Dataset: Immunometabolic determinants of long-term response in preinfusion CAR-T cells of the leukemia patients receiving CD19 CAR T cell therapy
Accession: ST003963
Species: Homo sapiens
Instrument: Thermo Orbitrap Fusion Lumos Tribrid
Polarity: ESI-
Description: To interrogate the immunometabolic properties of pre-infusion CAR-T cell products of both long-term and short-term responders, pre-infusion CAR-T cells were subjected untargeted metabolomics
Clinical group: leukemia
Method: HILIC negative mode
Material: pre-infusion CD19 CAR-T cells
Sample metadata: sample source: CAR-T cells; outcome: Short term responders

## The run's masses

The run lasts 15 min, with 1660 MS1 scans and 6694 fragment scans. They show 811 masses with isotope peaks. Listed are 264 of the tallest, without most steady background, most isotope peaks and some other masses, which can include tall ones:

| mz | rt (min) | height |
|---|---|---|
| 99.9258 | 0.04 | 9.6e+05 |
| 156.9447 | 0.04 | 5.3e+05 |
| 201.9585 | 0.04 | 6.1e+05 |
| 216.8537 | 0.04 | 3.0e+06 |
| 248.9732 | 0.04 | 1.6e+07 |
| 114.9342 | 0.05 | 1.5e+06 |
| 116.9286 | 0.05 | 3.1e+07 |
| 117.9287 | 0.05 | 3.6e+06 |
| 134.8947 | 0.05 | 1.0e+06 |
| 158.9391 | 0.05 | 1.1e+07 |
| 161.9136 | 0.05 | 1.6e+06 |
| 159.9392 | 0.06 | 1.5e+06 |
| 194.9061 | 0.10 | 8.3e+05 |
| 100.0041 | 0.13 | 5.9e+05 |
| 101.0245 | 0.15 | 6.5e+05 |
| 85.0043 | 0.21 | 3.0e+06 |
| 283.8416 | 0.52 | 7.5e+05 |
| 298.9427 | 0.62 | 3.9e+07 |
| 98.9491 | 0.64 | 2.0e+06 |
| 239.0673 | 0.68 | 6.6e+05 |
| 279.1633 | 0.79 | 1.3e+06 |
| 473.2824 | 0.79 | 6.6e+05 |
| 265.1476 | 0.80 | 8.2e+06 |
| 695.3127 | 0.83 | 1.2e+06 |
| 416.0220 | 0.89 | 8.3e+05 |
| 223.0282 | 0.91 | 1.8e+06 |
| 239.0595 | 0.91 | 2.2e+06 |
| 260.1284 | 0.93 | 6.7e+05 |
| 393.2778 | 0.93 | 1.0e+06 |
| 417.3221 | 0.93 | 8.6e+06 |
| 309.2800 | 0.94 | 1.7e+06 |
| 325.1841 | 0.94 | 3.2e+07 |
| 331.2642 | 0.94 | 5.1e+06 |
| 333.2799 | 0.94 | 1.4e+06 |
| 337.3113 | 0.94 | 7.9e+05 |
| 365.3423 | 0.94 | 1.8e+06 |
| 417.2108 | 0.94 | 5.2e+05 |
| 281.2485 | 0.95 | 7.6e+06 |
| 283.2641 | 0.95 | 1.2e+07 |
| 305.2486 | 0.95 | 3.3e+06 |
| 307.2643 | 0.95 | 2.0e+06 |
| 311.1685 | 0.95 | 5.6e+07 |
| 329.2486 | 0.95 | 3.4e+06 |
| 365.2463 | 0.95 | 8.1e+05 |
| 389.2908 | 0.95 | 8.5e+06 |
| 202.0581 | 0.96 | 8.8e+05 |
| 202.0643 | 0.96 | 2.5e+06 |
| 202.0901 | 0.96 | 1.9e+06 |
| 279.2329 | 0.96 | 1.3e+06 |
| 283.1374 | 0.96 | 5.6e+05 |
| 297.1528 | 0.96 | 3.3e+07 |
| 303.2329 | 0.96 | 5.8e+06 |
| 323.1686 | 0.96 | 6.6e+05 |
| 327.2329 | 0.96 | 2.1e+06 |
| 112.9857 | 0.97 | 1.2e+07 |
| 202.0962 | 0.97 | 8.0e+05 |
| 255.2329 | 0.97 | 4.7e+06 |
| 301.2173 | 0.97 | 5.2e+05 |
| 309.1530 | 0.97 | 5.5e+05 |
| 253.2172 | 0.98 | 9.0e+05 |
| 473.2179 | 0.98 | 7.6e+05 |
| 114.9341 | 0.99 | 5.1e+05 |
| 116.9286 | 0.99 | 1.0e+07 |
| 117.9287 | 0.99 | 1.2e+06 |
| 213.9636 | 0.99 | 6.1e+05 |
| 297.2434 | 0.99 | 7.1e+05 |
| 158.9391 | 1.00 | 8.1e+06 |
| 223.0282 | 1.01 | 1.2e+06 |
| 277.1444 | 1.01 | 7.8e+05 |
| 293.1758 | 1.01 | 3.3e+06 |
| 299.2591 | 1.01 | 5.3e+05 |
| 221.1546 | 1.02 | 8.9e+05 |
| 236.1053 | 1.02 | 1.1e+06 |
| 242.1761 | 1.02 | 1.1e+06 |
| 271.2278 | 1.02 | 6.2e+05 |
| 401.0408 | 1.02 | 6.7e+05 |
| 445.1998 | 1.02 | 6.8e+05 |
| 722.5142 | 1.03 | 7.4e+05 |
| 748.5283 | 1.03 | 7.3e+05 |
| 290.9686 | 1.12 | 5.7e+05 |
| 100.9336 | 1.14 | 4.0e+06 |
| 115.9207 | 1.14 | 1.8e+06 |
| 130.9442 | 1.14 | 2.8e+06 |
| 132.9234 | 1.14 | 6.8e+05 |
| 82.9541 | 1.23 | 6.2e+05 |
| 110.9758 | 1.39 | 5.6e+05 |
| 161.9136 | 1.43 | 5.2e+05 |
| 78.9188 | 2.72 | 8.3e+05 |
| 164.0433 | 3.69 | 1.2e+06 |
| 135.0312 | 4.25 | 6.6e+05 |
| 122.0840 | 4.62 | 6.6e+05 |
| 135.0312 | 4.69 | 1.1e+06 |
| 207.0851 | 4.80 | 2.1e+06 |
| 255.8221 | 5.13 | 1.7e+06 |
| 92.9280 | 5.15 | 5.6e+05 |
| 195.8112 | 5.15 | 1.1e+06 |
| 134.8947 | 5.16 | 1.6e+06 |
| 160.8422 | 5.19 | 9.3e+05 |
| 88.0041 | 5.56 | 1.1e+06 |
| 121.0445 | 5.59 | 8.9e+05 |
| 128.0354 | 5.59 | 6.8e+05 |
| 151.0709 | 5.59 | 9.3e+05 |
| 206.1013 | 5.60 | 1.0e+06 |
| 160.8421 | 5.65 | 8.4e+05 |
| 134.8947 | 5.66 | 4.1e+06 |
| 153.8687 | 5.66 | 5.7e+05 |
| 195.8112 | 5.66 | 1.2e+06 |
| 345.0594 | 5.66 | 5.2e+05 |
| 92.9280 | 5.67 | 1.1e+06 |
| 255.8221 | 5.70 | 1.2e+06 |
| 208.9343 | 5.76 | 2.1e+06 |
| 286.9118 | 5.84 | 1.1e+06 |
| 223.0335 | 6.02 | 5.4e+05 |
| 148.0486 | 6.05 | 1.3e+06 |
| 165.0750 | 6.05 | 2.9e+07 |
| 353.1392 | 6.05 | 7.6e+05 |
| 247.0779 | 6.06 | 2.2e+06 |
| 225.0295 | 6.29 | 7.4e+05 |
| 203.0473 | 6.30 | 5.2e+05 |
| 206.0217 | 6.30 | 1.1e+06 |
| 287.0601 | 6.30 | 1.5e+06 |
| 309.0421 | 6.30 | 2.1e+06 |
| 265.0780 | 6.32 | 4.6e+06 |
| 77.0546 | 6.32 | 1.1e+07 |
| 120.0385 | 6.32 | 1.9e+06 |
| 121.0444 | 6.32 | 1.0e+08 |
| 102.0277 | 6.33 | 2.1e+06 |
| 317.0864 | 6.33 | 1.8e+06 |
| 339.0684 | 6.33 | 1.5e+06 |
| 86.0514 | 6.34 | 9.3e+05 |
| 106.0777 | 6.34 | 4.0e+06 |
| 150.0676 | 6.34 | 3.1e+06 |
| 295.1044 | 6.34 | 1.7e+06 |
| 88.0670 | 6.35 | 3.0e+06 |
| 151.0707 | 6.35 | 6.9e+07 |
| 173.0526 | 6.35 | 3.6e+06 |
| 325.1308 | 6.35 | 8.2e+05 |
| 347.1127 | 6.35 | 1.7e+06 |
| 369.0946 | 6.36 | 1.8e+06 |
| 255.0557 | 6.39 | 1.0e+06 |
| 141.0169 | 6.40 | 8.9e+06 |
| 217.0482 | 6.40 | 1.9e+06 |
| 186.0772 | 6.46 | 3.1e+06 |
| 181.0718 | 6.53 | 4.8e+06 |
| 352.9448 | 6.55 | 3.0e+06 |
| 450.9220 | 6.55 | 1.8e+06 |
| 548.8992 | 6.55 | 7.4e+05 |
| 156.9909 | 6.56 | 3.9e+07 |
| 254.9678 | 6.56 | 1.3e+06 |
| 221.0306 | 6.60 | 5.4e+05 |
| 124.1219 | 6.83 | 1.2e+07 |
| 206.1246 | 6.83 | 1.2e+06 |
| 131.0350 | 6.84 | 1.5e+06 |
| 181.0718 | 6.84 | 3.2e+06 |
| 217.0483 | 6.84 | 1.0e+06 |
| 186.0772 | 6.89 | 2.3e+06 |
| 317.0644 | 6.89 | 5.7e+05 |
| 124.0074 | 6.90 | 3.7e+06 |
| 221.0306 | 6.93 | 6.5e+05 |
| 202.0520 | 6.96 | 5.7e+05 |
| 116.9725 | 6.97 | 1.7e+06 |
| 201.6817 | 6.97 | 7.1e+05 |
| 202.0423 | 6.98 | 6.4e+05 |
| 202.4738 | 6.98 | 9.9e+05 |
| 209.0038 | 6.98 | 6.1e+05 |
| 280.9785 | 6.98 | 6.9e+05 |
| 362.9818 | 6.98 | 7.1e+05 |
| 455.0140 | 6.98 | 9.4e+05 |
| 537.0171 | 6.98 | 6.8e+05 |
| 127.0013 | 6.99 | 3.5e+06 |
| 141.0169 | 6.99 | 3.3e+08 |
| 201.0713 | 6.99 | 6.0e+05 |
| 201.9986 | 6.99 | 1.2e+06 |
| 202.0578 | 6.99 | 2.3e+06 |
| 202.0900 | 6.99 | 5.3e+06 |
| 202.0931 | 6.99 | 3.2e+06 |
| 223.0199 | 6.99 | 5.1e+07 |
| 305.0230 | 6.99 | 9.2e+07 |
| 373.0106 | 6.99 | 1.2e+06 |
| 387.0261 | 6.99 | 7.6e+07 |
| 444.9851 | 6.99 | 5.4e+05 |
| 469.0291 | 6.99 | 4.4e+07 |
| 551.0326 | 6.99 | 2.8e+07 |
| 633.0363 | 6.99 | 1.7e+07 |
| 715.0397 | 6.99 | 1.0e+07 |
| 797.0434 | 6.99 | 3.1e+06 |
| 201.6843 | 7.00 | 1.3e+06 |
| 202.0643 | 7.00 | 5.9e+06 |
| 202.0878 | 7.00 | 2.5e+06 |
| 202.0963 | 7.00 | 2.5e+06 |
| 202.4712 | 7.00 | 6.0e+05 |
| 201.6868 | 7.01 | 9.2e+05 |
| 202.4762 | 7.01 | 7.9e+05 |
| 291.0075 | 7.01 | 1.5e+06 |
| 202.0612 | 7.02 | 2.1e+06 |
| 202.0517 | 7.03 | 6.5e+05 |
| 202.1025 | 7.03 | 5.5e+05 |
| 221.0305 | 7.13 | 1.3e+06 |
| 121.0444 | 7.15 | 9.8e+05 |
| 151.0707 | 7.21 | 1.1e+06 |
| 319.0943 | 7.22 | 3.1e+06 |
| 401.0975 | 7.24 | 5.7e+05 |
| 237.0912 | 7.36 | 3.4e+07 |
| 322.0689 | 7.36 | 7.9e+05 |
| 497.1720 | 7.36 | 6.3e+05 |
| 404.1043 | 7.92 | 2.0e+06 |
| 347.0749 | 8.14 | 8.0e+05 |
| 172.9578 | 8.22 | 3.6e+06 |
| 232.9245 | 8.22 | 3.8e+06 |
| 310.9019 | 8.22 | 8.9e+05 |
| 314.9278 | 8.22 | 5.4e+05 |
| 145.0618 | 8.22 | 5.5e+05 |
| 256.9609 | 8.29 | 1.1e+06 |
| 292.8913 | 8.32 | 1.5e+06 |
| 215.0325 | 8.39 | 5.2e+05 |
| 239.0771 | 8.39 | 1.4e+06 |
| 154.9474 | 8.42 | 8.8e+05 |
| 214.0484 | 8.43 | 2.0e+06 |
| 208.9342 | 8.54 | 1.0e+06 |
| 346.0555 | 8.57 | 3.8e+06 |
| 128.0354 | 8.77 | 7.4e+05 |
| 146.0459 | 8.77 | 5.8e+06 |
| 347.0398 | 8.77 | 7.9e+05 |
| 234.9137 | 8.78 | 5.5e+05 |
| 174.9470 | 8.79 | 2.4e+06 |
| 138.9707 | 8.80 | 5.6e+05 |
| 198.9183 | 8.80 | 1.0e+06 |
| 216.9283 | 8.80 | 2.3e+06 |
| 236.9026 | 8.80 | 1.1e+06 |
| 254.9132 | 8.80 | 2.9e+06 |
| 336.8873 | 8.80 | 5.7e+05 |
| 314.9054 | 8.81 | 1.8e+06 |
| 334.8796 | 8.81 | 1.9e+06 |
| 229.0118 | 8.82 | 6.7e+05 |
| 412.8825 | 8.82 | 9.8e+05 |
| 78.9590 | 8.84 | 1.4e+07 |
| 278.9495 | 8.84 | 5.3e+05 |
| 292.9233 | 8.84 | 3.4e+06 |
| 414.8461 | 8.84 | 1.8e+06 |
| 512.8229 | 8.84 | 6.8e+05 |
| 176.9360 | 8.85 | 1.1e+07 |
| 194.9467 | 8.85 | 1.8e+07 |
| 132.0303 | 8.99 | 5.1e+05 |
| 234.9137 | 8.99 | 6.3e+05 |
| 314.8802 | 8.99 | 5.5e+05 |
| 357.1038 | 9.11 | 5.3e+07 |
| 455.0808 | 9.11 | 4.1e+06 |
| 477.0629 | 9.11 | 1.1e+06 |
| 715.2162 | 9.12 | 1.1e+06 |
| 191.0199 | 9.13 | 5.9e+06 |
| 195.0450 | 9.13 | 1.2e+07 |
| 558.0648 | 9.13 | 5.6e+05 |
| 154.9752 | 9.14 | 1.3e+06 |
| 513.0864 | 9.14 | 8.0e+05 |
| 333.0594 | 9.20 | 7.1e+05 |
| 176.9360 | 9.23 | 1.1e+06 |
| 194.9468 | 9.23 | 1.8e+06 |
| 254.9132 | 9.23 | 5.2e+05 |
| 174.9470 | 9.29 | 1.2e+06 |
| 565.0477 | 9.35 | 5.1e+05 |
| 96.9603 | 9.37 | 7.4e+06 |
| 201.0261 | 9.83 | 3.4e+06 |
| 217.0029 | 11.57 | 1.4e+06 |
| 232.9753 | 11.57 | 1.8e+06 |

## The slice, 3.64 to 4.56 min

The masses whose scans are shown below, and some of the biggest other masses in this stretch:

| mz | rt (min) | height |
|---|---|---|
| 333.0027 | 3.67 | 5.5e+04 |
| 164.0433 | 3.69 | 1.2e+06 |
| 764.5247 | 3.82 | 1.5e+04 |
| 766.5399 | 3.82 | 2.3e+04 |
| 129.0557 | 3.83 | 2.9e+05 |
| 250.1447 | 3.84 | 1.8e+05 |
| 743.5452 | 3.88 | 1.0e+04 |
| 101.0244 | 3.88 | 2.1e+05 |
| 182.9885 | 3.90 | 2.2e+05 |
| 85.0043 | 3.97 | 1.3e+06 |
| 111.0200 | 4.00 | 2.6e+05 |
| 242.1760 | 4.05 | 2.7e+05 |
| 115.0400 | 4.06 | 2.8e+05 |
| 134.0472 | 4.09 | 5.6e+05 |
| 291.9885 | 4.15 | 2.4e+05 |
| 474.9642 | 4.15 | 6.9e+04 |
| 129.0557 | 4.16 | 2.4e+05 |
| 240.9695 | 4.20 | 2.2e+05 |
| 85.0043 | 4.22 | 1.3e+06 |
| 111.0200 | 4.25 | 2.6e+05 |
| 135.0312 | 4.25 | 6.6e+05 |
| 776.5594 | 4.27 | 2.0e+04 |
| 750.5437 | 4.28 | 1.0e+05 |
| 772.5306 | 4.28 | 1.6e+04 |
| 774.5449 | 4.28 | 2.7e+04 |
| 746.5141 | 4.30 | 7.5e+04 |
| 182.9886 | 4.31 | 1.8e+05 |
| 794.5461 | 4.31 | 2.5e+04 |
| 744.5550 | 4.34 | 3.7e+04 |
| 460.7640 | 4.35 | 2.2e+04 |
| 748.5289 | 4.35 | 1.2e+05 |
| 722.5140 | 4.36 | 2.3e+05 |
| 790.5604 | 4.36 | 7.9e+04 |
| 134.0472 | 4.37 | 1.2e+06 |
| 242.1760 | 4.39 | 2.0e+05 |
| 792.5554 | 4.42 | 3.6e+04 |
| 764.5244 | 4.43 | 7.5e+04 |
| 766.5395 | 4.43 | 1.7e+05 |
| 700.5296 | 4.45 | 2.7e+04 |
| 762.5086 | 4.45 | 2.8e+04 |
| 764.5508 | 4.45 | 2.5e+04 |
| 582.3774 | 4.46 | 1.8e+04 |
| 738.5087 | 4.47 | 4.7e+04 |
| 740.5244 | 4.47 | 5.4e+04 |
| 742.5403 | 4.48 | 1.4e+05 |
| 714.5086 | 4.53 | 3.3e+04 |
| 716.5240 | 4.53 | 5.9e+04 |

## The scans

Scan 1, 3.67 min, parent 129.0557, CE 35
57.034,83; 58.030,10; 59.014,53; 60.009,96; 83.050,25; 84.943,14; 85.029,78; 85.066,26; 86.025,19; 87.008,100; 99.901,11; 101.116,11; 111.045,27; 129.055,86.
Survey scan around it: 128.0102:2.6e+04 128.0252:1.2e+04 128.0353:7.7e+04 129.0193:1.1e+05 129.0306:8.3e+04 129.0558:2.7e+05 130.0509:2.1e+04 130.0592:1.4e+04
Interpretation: Composition C6H9O3-; not identified further. (p = 1.00).
Peak assignments: 129.055 precursor; 111.045 C6H7O2- loss of H2O; 87.008 C3H3O3- loss of C3H6; 85.066 C5H9O- loss of CO2; 85.029 C4H5O2- loss of C2H4O; 83.050 C5H7O- loss of CH2O2; 59.014 C2H3O2- loss of C4H6O; 57.034 C3H5O- loss of C3H4O2

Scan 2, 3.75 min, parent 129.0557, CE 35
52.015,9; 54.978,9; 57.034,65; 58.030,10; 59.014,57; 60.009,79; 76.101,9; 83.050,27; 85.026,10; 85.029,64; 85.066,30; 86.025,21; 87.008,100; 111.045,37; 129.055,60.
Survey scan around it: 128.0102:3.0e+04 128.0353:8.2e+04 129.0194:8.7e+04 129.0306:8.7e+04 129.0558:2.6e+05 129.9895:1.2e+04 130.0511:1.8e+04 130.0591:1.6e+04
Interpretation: Composition C6H9O3-; not identified further. (p = 1.00).
Peak assignments: 129.055 precursor; 111.045 C6H7O2- loss of H2O; 87.008 C3H3O3- loss of C3H6; 85.066 C5H9O- loss of CO2; 85.029 C4H5O2- loss of C2H4O; 83.050 C5H7O- loss of CH2O2; 59.014 C2H3O2- loss of C4H6O; 57.034 C3H5O- loss of C3H4O2

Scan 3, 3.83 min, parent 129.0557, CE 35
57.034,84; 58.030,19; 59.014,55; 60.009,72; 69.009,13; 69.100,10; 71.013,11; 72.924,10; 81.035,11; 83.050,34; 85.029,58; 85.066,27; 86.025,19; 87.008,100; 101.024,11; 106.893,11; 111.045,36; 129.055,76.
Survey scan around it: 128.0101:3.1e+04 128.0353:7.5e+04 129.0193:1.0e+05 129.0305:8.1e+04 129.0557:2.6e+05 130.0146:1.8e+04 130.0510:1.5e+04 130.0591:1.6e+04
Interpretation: Composition C6H9O3-; not identified further. (p = 1.00).
Peak assignments: 129.055 precursor; 111.045 C6H7O2- loss of H2O; 101.024 C4H5O3- loss of C2H4; 87.008 C3H3O3- loss of C3H6; 85.066 C5H9O- loss of CO2; 85.029 C4H5O2- loss of C2H4O; 83.050 C5H7O- loss of CH2O2; 81.035 C5H5O- loss of CH4O2; 71.013 C3H3O2- loss of C3H6O; 59.014 C2H3O2- loss of C4H6O; 57.034 C3H5O- loss of C3H4O2

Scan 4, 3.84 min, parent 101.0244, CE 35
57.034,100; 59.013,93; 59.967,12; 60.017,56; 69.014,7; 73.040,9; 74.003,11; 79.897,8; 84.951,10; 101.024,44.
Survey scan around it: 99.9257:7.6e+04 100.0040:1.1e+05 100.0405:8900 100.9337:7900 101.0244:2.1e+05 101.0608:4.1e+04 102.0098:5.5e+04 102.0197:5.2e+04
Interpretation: Composition C4H5O3-; not identified further. This ion alone may not settle the call. (p = 0.98).
Peak assignments: 101.024 precursor; 59.013 C2H3O2- loss of C2H2O; 57.034 C3H5O- loss of CO2

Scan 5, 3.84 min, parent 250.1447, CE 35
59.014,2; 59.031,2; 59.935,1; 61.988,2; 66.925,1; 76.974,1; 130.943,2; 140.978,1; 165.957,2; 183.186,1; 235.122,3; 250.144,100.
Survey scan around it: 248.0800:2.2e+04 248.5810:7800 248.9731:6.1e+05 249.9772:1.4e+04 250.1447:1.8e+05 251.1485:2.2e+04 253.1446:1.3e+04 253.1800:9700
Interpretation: Ion formula probably C14H20NO3-.

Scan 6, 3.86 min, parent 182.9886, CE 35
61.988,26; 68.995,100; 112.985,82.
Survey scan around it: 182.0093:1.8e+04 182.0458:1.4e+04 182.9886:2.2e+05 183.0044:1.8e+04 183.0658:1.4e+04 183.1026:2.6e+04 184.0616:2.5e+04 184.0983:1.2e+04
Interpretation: Composition C3HF6O2-; not identified further. (p = 0.99). Likely class: Organooxygen compounds.
Peak assignments: 112.985 C2F3O2- loss of CHF3; 68.995 CF3-

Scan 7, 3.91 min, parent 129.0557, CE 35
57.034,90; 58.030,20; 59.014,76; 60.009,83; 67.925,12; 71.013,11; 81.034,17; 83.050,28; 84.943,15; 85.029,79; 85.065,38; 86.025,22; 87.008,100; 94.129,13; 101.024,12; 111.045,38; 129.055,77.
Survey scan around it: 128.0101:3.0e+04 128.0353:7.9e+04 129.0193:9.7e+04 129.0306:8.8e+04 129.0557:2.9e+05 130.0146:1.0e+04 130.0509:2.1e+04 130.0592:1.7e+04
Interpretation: Composition C6H9O3-; not identified further. (p = 1.00).
Peak assignments: 129.055 precursor; 111.045 C6H7O2- loss of H2O; 101.024 C4H5O3- loss of C2H4; 87.008 C3H3O3- loss of C3H6; 85.065 C5H9O- loss of CO2; 85.029 C4H5O2- loss of C2H4O; 83.050 C5H7O- loss of CH2O2; 81.034 C5H5O- loss of CH4O2; 71.013 C3H3O2- loss of C3H6O; 59.014 C2H3O2- loss of C4H6O; 57.034 C3H5O- loss of C3H4O2

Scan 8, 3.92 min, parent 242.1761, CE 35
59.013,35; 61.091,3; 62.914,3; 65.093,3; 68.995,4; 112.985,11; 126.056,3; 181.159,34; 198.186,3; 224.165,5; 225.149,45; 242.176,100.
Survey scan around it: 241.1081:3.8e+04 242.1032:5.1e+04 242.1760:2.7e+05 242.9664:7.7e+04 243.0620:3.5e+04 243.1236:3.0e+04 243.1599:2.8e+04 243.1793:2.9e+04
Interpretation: Likely formula C13H25NO3 ([M-H]-, ion C13H24NO3-). (p = 0.96). Likely class: Fatty Acyls.
Peak assignments: 242.176 precursor; 225.149 C13H21O3- loss of NH3; 224.165 C13H22NO2- loss of H2O; 198.186 C12H24NO- loss of CO2; 181.159 C12H21O- loss of CH3NO2; 126.056 C6H8NO2-; 59.013 C2H3O2-
Possible structures for C13H25NO3 [M-H]- (probability): 18% 13-amino-13-oxotridecanoic acid, NC(=O)CCCCCCCCCCCC(=O)O (in silico); 82% none of these

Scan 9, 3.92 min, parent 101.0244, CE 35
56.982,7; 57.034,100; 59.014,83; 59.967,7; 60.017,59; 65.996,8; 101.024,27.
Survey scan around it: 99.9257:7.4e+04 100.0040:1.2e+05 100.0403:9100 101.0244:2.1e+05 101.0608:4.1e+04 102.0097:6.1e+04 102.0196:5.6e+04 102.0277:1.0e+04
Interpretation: Composition C4H5O3-; not identified further. (p = 1.00).
Peak assignments: 101.024 precursor; 59.014 C2H3O2- loss of C2H2O; 57.034 C3H5O- loss of CO2

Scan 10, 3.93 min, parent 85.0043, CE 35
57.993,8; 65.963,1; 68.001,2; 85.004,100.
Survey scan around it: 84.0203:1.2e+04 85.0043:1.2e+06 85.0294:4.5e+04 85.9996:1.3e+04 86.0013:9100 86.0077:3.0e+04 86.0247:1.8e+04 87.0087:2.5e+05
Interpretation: Likely formula C2H2N2O2 ([M-H]-, ion C2HN2O2-). (p = 0.99).
Peak assignments: 85.004 precursor; 68.001 C2N2O-•; 57.993 CNO2- loss of HCN
Possible structures for C2H2N2O2 [M-H]- (probability): 30% 1-cyano-N-hydroxyformamide, N#CC(=O)NO; 9% Furoxan, [O-][n+]1ccno1; 61% none of these

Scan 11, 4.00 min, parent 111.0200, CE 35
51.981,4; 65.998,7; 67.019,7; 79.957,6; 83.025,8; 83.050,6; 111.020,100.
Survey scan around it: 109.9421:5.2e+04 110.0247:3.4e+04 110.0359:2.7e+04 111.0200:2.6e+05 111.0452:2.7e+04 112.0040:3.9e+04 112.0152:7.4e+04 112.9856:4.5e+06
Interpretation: Composition C4H3N2O2-; not identified further.

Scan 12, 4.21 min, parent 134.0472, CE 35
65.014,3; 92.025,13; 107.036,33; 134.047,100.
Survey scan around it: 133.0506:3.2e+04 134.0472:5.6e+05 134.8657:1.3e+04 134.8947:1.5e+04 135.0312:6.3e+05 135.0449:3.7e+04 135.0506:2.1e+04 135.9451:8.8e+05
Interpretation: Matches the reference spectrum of Adenine. Formula C5H5N5, ion [M-H]-, structure Nc1ncnc2[nH]cnc12. (Organoheterocyclic compounds > Imidazopyrimidines).
Peak assignments: 134.047 precursor; 107.036 C4H3N4- loss of HCN; 92.025 C4H2N3- loss of CH2N2; 65.014 C3HN2- loss of C2H3N3

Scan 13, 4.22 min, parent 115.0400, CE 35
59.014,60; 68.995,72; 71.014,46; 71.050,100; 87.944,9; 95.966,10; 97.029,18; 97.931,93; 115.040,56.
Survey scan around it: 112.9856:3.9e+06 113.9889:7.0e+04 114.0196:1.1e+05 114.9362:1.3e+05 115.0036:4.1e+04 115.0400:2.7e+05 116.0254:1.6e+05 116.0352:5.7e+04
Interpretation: Composition C5H7O3-; not identified further. (p = 1.00).
Peak assignments: 115.040 precursor; 97.029 C5H5O2- loss of H2O; 71.050 C4H7O- loss of CO2; 71.014 C3H3O2- loss of C2H4O; 59.014 C2H3O2- loss of C3H4O

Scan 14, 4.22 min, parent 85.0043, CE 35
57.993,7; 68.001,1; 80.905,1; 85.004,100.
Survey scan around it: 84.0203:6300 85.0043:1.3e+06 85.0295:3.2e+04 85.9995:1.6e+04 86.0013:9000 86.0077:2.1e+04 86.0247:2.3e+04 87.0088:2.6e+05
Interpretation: Likely formula C2H2N2O2 ([M-H]-, ion C2HN2O2-). (p = 0.91).
Peak assignments: 85.004 precursor; 68.001 C2N2O-•; 57.993 CNO2- loss of HCN
Possible structures for C2H2N2O2 [M-H]- (probability): 26% 1-cyano-N-hydroxyformamide, N#CC(=O)NO; 74% none of these

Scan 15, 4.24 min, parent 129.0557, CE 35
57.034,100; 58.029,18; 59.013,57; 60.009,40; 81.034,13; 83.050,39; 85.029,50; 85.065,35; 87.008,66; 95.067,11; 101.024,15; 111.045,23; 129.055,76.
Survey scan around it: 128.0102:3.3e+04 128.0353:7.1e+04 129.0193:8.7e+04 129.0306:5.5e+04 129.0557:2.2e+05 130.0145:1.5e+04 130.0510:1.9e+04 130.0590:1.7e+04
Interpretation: Composition C6H9O3-; not identified further. (p = 1.00).
Peak assignments: 129.055 precursor; 111.045 C6H7O2- loss of H2O; 101.024 C4H5O3- loss of C2H4; 87.008 C3H3O3- loss of C3H6; 85.065 C5H9O- loss of CO2; 85.029 C4H5O2- loss of C2H4O; 83.050 C5H7O- loss of CH2O2; 81.034 C5H5O- loss of CH4O2; 59.013 C2H3O2- loss of C4H6O; 57.034 C3H5O- loss of C3H4O2

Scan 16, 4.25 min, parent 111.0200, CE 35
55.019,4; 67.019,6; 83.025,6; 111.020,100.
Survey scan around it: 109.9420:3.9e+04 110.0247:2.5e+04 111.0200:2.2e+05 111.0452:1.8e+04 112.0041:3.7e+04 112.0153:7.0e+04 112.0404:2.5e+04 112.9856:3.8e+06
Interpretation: Composition C4H3N2O2-; not identified further. (p = 0.98).
Peak assignments: 111.020 precursor; 83.025 C3H3N2O- loss of CO; 55.019 C3H3O- loss of CN2O

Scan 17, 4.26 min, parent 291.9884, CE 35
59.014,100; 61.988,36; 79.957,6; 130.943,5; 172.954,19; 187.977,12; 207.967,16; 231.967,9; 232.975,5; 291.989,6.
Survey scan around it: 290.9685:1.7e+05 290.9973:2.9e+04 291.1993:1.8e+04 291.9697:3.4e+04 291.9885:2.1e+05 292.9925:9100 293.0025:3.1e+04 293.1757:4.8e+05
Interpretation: The ion is best explained as C7H6N3O8S-.
Peak assignments: 291.989 precursor; 207.967 C3H2N3O6S- loss of C4H4O2; 187.977 C4H2N3O4S-; 59.014 C2H3O2-

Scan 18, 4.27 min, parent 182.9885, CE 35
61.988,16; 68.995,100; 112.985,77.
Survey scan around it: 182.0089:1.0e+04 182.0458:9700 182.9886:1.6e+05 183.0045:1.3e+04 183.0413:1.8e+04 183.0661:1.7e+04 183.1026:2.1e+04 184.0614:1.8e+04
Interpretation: Composition C3HF6O2-; not identified further. (p = 0.99). Likely class: Organooxygen compounds.
Peak assignments: 112.985 C2F3O2- loss of CHF3; 68.995 CF3-

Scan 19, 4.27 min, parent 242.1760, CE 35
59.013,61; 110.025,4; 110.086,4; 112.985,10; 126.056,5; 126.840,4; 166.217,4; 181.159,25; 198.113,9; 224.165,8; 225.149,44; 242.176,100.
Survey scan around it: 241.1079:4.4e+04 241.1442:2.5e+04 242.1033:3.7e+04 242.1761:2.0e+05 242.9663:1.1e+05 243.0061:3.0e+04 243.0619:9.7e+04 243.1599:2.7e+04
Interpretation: Likely formula C13H25NO3 ([M-H]-, ion C13H24NO3-). (p = 0.74). Likely class: Fatty Acyls.
Peak assignments: 242.176 precursor; 225.149 C13H21O3- loss of NH3; 224.165 C13H22NO2- loss of H2O; 198.113 C10H16NO3- loss of C3H8; 181.159 C12H21O- loss of CH3NO2; 126.056 C6H8NO2-; 110.025 C5H4NO2-; 59.013 C2H3O2-
Possible structures for C13H25NO3 [M-H]- (probability): 7% 13-amino-13-oxotridecanoic acid, NC(=O)CCCCCCCCCCCC(=O)O (in silico); 4% 2-amino-4-oxotridecanoic acid, CCCCCCCCCC(=O)CC(N)C(=O)O; 89% none of these

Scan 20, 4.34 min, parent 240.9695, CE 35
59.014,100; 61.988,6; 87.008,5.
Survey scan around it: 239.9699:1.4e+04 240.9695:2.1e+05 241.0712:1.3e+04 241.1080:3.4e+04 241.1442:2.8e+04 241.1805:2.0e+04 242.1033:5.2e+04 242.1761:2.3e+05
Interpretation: Formula candidates: C4H6N2O6PS-, score 0.11. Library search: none.

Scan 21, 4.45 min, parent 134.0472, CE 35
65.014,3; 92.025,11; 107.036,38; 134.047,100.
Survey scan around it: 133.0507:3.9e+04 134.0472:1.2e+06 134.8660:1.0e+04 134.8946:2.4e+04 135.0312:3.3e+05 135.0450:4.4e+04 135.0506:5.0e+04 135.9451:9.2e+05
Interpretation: [M-H]- of C5H5N5: Adenine, Nc1nc[nH]c2ncnc1-2. (p = 0.95).
Peak assignments: 134.047 precursor; 107.036 C4H3N4- loss of HCN; 92.025 C4H2N3- loss of CH2N2; 65.014 C3HN2- loss of C2H3N3
Possible structures for C5H5N5 [M-H]- (probability): 95% Adenine, Nc1nc[nH]c2ncnc1-2; 5% none of these

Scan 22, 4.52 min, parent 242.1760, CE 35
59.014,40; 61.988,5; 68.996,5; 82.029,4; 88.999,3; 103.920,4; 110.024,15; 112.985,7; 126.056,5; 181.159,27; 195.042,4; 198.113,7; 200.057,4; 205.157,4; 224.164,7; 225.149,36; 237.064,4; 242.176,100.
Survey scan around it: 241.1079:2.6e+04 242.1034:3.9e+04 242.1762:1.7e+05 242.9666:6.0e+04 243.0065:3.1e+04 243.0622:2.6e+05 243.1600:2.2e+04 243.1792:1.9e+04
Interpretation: Composition C13H24NO3-; not identified further. (p = 0.97).
Peak assignments: 242.176 precursor; 225.149 C13H21O3- loss of NH3; 224.164 C13H22NO2- loss of H2O; 198.113 C10H16NO3- loss of C3H8; 181.159 C12H21O- loss of CH3NO2; 126.056 C6H8NO2-; 110.024 C5H4NO2-; 82.029 C4H4NO-; 59.014 C2H3O2-

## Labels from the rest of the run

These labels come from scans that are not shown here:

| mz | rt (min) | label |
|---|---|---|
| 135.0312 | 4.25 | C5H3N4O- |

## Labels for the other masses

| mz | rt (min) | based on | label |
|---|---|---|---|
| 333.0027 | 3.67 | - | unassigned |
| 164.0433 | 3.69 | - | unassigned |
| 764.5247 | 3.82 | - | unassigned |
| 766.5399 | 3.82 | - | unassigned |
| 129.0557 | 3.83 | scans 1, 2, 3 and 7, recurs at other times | C6H9O3- (perhaps background, or a peak's tail) |
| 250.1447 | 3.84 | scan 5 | tentatively C14H20NO3- |
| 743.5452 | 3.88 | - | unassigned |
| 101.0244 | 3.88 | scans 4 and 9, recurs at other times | probably C4H5O3- (perhaps background, or a peak's tail) |
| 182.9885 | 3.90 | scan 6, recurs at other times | C3HF6O2- (perhaps background, or a peak's tail) |
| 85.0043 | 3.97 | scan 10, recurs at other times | probably C2H2N2O2 [M-H]- (perhaps background, or a peak's tail) |
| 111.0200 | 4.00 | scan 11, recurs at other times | probably C4H3N2O2- (perhaps background, or a peak's tail) |
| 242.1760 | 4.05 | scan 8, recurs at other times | probably C13H25NO3 [M-H]- (perhaps background, or a peak's tail) |
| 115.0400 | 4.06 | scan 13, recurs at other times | C5H7O3- (perhaps background, or a peak's tail) |
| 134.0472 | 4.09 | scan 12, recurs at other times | putatively Adenine, C5H5N5 [M-H]- (perhaps background, or a peak's tail) |
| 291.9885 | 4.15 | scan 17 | C7H6N3O8S- |
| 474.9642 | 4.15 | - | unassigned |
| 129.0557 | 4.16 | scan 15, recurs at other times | C6H9O3- (perhaps background, or a peak's tail) |
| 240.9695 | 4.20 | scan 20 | unassigned |
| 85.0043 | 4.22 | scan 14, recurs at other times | probably C2H2N2O2 [M-H]- (perhaps background, or a peak's tail) |
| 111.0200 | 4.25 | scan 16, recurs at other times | C4H3N2O2- (perhaps background, or a peak's tail) |
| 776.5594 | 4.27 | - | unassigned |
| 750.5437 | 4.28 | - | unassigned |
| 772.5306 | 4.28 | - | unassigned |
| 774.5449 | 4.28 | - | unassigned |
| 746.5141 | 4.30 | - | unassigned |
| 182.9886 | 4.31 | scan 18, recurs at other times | C3HF6O2- (perhaps background, or a peak's tail) |
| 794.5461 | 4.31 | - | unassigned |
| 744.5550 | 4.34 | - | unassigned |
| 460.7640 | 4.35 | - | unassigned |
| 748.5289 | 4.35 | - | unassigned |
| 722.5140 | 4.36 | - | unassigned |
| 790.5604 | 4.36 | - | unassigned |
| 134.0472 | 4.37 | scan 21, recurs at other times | Adenine, C5H5N5 [M-H]- (perhaps background, or a peak's tail) |
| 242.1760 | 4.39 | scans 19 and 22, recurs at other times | probably C13H25NO3 [M-H]- (perhaps background, or a peak's tail) |
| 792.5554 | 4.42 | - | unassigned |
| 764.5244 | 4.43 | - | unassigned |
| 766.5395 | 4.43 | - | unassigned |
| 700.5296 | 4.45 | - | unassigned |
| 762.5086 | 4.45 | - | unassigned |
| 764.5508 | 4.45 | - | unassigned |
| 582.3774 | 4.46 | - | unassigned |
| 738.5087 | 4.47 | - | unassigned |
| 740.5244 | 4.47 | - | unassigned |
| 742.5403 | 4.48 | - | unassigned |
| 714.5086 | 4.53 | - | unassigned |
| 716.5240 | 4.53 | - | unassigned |